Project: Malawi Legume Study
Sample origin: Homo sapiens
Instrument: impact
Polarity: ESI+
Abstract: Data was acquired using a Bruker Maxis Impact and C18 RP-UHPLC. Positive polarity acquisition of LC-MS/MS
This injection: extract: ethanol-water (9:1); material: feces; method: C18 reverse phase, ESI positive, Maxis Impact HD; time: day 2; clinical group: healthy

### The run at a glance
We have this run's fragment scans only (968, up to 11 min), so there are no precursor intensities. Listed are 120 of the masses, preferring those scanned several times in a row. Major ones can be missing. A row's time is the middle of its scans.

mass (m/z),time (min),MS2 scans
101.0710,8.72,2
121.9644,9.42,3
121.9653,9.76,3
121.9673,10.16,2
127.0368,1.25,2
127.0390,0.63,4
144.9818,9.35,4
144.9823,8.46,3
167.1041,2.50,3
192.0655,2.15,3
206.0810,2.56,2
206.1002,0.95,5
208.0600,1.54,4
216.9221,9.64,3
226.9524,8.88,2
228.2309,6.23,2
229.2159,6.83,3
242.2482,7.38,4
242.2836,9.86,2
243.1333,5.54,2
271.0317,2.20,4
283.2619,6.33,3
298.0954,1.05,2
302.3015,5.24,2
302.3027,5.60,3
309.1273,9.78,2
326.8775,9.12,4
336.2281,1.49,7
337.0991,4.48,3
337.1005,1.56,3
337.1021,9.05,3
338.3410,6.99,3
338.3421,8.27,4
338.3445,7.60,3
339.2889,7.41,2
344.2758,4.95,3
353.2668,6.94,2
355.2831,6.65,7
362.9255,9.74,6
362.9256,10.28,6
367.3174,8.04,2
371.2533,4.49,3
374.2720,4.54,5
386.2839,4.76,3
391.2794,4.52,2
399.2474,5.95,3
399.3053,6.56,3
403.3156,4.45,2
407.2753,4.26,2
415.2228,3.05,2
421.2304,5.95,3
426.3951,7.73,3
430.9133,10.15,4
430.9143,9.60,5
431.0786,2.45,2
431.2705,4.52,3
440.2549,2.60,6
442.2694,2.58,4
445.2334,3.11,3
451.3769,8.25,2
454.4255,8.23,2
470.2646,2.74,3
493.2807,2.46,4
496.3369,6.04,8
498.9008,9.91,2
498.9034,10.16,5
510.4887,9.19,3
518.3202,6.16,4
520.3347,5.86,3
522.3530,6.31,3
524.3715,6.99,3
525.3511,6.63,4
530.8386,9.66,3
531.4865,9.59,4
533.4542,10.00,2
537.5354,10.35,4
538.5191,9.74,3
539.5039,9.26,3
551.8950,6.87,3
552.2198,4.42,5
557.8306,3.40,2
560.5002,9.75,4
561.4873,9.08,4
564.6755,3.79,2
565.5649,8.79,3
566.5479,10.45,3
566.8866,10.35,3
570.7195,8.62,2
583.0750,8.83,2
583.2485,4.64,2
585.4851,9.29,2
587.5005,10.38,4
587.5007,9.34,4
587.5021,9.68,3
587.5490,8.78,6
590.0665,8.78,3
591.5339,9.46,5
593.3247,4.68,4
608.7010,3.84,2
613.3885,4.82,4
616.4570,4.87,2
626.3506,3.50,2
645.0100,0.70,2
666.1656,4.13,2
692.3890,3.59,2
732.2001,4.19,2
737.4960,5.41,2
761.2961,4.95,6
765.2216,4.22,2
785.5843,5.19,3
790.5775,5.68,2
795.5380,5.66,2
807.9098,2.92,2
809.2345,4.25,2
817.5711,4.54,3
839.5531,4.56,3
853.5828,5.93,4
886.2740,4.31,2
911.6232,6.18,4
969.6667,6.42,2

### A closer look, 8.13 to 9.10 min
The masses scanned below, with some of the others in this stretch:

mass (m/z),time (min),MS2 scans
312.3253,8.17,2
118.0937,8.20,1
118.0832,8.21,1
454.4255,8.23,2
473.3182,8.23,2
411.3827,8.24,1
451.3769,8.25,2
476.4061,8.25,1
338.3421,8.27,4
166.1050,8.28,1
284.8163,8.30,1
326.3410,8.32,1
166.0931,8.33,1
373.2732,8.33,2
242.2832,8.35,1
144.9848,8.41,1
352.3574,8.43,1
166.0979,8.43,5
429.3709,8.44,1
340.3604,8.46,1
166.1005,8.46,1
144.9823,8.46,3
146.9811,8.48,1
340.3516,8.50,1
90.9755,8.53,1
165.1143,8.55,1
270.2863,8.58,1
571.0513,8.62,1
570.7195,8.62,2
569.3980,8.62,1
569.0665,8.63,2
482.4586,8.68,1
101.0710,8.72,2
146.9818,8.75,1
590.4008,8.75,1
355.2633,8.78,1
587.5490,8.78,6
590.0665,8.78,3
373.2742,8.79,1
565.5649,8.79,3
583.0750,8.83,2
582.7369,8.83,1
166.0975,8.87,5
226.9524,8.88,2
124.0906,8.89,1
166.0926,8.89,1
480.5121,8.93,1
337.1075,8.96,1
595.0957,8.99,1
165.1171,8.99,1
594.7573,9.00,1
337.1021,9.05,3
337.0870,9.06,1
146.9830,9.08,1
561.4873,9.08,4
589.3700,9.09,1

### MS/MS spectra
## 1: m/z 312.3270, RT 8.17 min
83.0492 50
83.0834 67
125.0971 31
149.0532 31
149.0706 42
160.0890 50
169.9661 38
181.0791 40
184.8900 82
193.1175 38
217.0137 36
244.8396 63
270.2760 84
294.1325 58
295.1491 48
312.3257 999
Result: Tentative composition C20H42NO+. A better scan would help confirm this.

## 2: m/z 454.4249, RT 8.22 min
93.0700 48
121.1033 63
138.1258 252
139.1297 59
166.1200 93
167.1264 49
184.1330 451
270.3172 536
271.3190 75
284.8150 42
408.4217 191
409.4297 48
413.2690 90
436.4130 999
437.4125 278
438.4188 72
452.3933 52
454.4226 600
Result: C28H56NO3+; most likely C28H55NO3 as [M+H]+. No structure assigned. A better scan would help confirm this. (p = 0.75).
Structure candidates for C28H55NO3 [M+H]+, most likely first: 10-(octadecylamino)-10-oxodecanoic acid, CCCCCCCCCCCCCCCCCCNC(=O)CCCCCCCCC(=O)O, p=0.13; 4-(didodecylamino)-4-oxobutanoic acid, CCCCCCCCCCCCN(CCCCCCCCCCCC)C(=O)CCC(=O)O, p=0.03; something else, p=0.84
Annotated peaks: m/z 93.0700 C7H9+; m/z 184.1330 C10H18NO2+; m/z 270.3172 C18H40N+ (loss of C10H16O3); m/z 408.4217 C27H54NO+ (loss of CH2O2); m/z 436.4130 C28H54NO2+ (loss of H2O); m/z 454.4226 precursor

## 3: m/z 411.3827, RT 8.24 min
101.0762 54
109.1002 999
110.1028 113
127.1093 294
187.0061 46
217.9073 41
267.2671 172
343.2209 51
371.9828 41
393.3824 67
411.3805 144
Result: Composition C26H51O3+; not identified further. A better scan would help confirm this. (p = 0.92).
Structure candidates for C26H50O3 [M+H]+, most likely first: 4-(oxolan-2-yl)butan-2-yl octadecanoate, CCCCCCCCCCCCCCCCCC(=O)OC(C)CCC1CCCO1, p=0.10; something else, p=0.90
Annotated peaks: m/z 109.1002 C8H13+; m/z 267.2671 C18H35O+ (loss of C8H16O2); m/z 411.3805 precursor

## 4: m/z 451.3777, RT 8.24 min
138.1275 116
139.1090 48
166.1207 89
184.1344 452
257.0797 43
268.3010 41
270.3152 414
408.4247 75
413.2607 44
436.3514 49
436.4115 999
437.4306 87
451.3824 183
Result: Tentative composition C26H52NaO4+. Another ion of the same compound would help confirm this. Some main peaks are unassigned, so the spectrum may be mixed.

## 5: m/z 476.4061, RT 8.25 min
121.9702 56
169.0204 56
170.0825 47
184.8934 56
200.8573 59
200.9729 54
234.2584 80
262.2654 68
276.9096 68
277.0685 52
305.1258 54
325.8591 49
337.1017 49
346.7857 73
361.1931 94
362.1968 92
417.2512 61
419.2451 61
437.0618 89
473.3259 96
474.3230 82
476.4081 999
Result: Comes out with scan 2, and the two masses fit one molecule, C28H55NO3, as [M+H]+ there and [M+Na]+ here. So this ion is probably C28H55NNaO3+.

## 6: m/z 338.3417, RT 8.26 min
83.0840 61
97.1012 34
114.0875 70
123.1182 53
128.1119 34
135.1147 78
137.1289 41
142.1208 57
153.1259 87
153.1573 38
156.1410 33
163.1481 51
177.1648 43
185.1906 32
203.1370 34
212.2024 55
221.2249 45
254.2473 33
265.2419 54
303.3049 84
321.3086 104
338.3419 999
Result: Composition C22H44NO+; not identified further.

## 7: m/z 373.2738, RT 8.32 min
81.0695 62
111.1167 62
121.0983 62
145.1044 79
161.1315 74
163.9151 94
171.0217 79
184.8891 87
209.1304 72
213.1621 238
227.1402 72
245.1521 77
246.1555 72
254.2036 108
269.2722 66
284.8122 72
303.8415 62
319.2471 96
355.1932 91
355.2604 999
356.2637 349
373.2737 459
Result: Composition C24H37O3+; not identified further.

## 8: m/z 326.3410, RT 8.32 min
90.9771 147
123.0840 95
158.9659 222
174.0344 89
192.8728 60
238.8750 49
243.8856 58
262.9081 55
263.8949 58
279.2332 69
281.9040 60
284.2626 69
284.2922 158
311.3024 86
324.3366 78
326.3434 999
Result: Tentative composition C21H44NO+. A better scan would help confirm this.

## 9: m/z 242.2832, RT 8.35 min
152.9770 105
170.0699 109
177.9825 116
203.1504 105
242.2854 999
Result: Tentative composition C16H36N+.

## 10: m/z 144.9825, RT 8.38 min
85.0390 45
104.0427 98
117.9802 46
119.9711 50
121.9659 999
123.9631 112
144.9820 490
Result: Likely inorganic or metal-containing ion. (p = 0.80)

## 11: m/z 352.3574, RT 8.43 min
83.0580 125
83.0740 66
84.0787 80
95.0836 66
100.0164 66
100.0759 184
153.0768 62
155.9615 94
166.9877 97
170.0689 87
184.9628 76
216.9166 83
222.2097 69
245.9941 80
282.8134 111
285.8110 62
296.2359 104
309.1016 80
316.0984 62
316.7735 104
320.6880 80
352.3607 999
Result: Tentative composition C23H46NO+. A better scan would help confirm this.

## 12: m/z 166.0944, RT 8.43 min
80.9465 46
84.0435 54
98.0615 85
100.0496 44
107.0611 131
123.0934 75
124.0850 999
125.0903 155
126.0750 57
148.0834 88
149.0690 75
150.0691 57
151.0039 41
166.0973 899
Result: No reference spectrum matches. Candidate ion formulas, none certain: C6H13N3NaO+ 0.32.

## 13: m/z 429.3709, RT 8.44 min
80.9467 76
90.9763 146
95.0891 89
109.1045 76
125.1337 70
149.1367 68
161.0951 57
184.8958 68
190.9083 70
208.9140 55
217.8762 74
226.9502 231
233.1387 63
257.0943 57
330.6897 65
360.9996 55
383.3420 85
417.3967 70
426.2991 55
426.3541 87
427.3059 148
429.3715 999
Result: Tentative composition C29H49O2+. A better scan would help confirm this.

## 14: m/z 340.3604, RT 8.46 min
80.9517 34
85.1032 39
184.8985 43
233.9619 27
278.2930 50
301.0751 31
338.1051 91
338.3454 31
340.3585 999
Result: Tentative composition C22H46NO+. A better scan would help confirm this.

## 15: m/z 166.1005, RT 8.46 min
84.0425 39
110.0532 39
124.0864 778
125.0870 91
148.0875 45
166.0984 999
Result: C8H12N3O+; most likely C8H11N3O as [M+H]+. No structure assigned. (p = 0.84).
Structure candidates for C8H11N3O [M+H]+, most likely first: CC(=O)Nc1ccc(C)c(N)n1 (in silico), p=0.08; N-(2,4-diaminophenyl)acetamide, CC(=O)Nc1ccc(N)cc1N, p=0.08; CC(=O)Nc1nc(N)ccc1C (in silico), p=0.04; CC(=O)Nc1cc(C)cc(N)n1 (in silico), p=0.04; something else, p=0.76
Annotated peaks: m/z 124.0864 C6H10N3+ (loss of C2H2O); m/z 148.0875 C8H10N3+ (loss of H2O); m/z 166.0984 precursor

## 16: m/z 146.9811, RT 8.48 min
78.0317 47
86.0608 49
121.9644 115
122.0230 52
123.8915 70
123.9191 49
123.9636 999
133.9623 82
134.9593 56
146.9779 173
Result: Likely inorganic or metal-containing ion. (p = 0.80)

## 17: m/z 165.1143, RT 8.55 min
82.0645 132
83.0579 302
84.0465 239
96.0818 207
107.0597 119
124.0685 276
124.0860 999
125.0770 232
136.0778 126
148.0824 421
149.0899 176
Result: Tentative composition C8H13N4+. A better scan would help confirm this.

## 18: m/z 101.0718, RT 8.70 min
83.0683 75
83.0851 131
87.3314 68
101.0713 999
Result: Tentative composition C4H9N2O+. A better scan would help confirm this.

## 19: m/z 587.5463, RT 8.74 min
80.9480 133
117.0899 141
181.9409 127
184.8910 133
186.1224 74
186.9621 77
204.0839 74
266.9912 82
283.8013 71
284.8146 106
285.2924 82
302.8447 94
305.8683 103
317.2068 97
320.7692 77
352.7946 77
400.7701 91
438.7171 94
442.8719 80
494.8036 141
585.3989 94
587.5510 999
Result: Tentative composition C36H72N2NaO2+. Another ion of the same compound would help confirm this.

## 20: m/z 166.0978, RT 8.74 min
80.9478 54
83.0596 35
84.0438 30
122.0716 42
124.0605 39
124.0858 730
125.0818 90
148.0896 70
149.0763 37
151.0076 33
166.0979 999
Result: C8H12N3O+; most likely C8H11N3O as [M+H]+. No structure assigned. (p = 0.83).
Structure candidates for C8H11N3O [M+H]+, most likely first: N-(2,4-diaminophenyl)acetamide, CC(=O)Nc1ccc(N)cc1N, p=0.06; CC(=O)Nc1ccc(C)c(N)n1 (in silico), p=0.05; CC(=O)Nc1nc(N)ccc1C (in silico), p=0.04; CC(=O)Nc1cc(C)cc(N)n1 (in silico), p=0.04; something else, p=0.81
Annotated peaks: m/z 83.0596 C4H7N2+ (loss of C4H5NO); m/z 84.0438 C4H6NO+ (loss of C4H6N2); m/z 122.0716 C6H8N3+ (loss of C2H4O); m/z 124.0858 C6H10N3+ (loss of C2H2O); m/z 166.0979 precursor

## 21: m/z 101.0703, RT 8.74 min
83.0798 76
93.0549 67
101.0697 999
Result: Tentative composition C4H9N2O+. A better scan would help confirm this.

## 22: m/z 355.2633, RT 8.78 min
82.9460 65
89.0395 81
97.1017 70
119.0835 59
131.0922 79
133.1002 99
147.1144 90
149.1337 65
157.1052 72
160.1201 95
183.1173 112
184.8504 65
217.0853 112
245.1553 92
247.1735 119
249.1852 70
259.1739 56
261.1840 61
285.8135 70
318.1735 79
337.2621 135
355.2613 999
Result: Tentative composition C24H35O2+. A better scan would help confirm this.

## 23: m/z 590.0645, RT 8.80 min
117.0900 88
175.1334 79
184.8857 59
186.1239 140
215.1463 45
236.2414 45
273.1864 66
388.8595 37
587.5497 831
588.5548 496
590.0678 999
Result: Likely inorganic or metal-containing ion. (p = 0.80)

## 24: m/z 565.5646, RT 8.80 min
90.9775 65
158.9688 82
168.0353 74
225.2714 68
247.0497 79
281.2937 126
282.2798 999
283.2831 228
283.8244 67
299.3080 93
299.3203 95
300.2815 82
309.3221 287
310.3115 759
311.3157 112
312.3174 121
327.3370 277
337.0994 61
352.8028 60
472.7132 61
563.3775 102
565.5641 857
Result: [M+H]+ of C36H72N2O2; a weak lead is N-[2-(hexadecanoylamino)ethyl]octadecanamide, CCCCCCCCCCCCCCCCCC(=O)NCCNC(=O)CCCCCCCCCCCCCCC or something close to it. (p = 0.70).
Annotated peaks: m/z 281.2937 C18H37N2+; m/z 282.2798 C18H36NO+; m/z 299.3080 C18H39N2O+; m/z 310.3115 C20H40NO+; m/z 327.3370 C20H43N2O+; m/z 565.5641 precursor

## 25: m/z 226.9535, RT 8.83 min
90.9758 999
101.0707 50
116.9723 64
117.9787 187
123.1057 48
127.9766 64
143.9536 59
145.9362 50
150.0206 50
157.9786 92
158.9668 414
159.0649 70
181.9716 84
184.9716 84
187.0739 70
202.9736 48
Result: Likely salt cluster ion. (p = 0.80)

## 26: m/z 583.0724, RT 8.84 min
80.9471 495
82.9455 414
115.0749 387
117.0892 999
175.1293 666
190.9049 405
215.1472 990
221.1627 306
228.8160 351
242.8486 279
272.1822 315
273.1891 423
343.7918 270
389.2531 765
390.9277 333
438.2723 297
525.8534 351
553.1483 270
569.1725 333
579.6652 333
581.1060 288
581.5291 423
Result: Likely inorganic or metal-containing ion. A better scan would help confirm this. (p = 0.62)

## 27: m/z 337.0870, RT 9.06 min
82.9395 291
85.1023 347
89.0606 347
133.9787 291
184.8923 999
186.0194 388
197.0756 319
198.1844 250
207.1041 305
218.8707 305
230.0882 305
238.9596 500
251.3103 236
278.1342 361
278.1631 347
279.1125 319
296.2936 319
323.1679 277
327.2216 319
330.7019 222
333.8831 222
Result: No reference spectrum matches. No formula scored well. Low-mass fragments fit 89.0606 C4H9O2+, 85.1023 C6H13+. Possible markers: 89.0606 (polyethylene glycol unit).

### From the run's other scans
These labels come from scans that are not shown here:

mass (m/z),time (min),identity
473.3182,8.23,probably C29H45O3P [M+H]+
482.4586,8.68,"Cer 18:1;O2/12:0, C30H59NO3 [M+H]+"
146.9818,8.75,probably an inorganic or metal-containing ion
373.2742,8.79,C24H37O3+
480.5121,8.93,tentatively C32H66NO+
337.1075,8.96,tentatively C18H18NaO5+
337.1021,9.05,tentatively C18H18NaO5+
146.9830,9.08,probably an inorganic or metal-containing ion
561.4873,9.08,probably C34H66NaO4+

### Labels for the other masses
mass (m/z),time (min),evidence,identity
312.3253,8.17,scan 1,tentatively C20H42NO+
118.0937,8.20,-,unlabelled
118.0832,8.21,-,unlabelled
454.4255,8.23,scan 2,probably C28H55NO3 [M+H]+
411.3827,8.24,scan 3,probably C26H51O3+
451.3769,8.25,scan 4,tentatively C26H52NaO4+ (the spectrum may be mixed)
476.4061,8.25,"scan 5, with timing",probably [M+Na]+ of the molecule that gives 454.4255 (C28H55NO3)
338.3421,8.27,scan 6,probably C22H44NO+
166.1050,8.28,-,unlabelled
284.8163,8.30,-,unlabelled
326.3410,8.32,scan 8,tentatively C21H44NO+
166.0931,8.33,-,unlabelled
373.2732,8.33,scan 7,probably C24H37O3+
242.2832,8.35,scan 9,tentatively C16H36N+
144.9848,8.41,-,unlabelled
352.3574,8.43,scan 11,tentatively C23H46NO+
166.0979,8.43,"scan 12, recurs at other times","unlabelled (perhaps background, or a peak's tail)"
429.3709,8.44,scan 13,tentatively C29H49O2+
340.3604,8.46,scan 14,tentatively C22H46NO+
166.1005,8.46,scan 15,probably C8H11N3O [M+H]+
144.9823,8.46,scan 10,probably an inorganic or metal-containing ion
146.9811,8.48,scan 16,probably an inorganic or metal-containing ion
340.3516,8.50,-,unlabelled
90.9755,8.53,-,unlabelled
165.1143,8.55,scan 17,tentatively C8H13N4+
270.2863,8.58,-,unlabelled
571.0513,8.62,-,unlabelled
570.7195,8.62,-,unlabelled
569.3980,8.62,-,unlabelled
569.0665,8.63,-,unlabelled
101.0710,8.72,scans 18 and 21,tentatively C4H9N2O+
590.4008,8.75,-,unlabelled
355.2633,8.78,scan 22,tentatively C24H35O2+
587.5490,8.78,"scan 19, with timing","probably [M+Na]+ of the molecule that gives 565.5649 (tentatively N-[2-(hexadecanoylamino)ethyl]octadecanamide or an isomer), usually a lab contaminant"
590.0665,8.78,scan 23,probably an inorganic or metal-containing ion
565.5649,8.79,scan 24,"tentatively N-[2-(hexadecanoylamino)ethyl]octadecanamide or an isomer, C36H72N2O2 [M+H]+, usually a lab contaminant"
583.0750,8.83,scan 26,probably an inorganic or metal-containing ion
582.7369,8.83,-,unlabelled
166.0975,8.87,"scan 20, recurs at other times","probably C8H11N3O [M+H]+ (perhaps background, or a peak's tail)"
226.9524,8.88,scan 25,probably a salt cluster ion
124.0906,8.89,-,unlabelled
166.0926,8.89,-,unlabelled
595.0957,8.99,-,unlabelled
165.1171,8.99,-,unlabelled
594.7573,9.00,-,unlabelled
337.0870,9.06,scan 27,unlabelled
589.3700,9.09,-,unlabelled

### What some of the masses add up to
- At 8.23 min, 2 masses probably come from one molecule, C28H55NO3: 454.4255 [M+H]+ and 476.4061 [M+Na]+.
- At 8.79 min, 2 masses probably come from one molecule, tentatively N-[2-(hexadecanoylamino)ethyl]octadecanamide or an isomer (C36H72N2O2), usually a lab contaminant: 565.5649 [M+H]+ and 587.5490 [M+Na]+.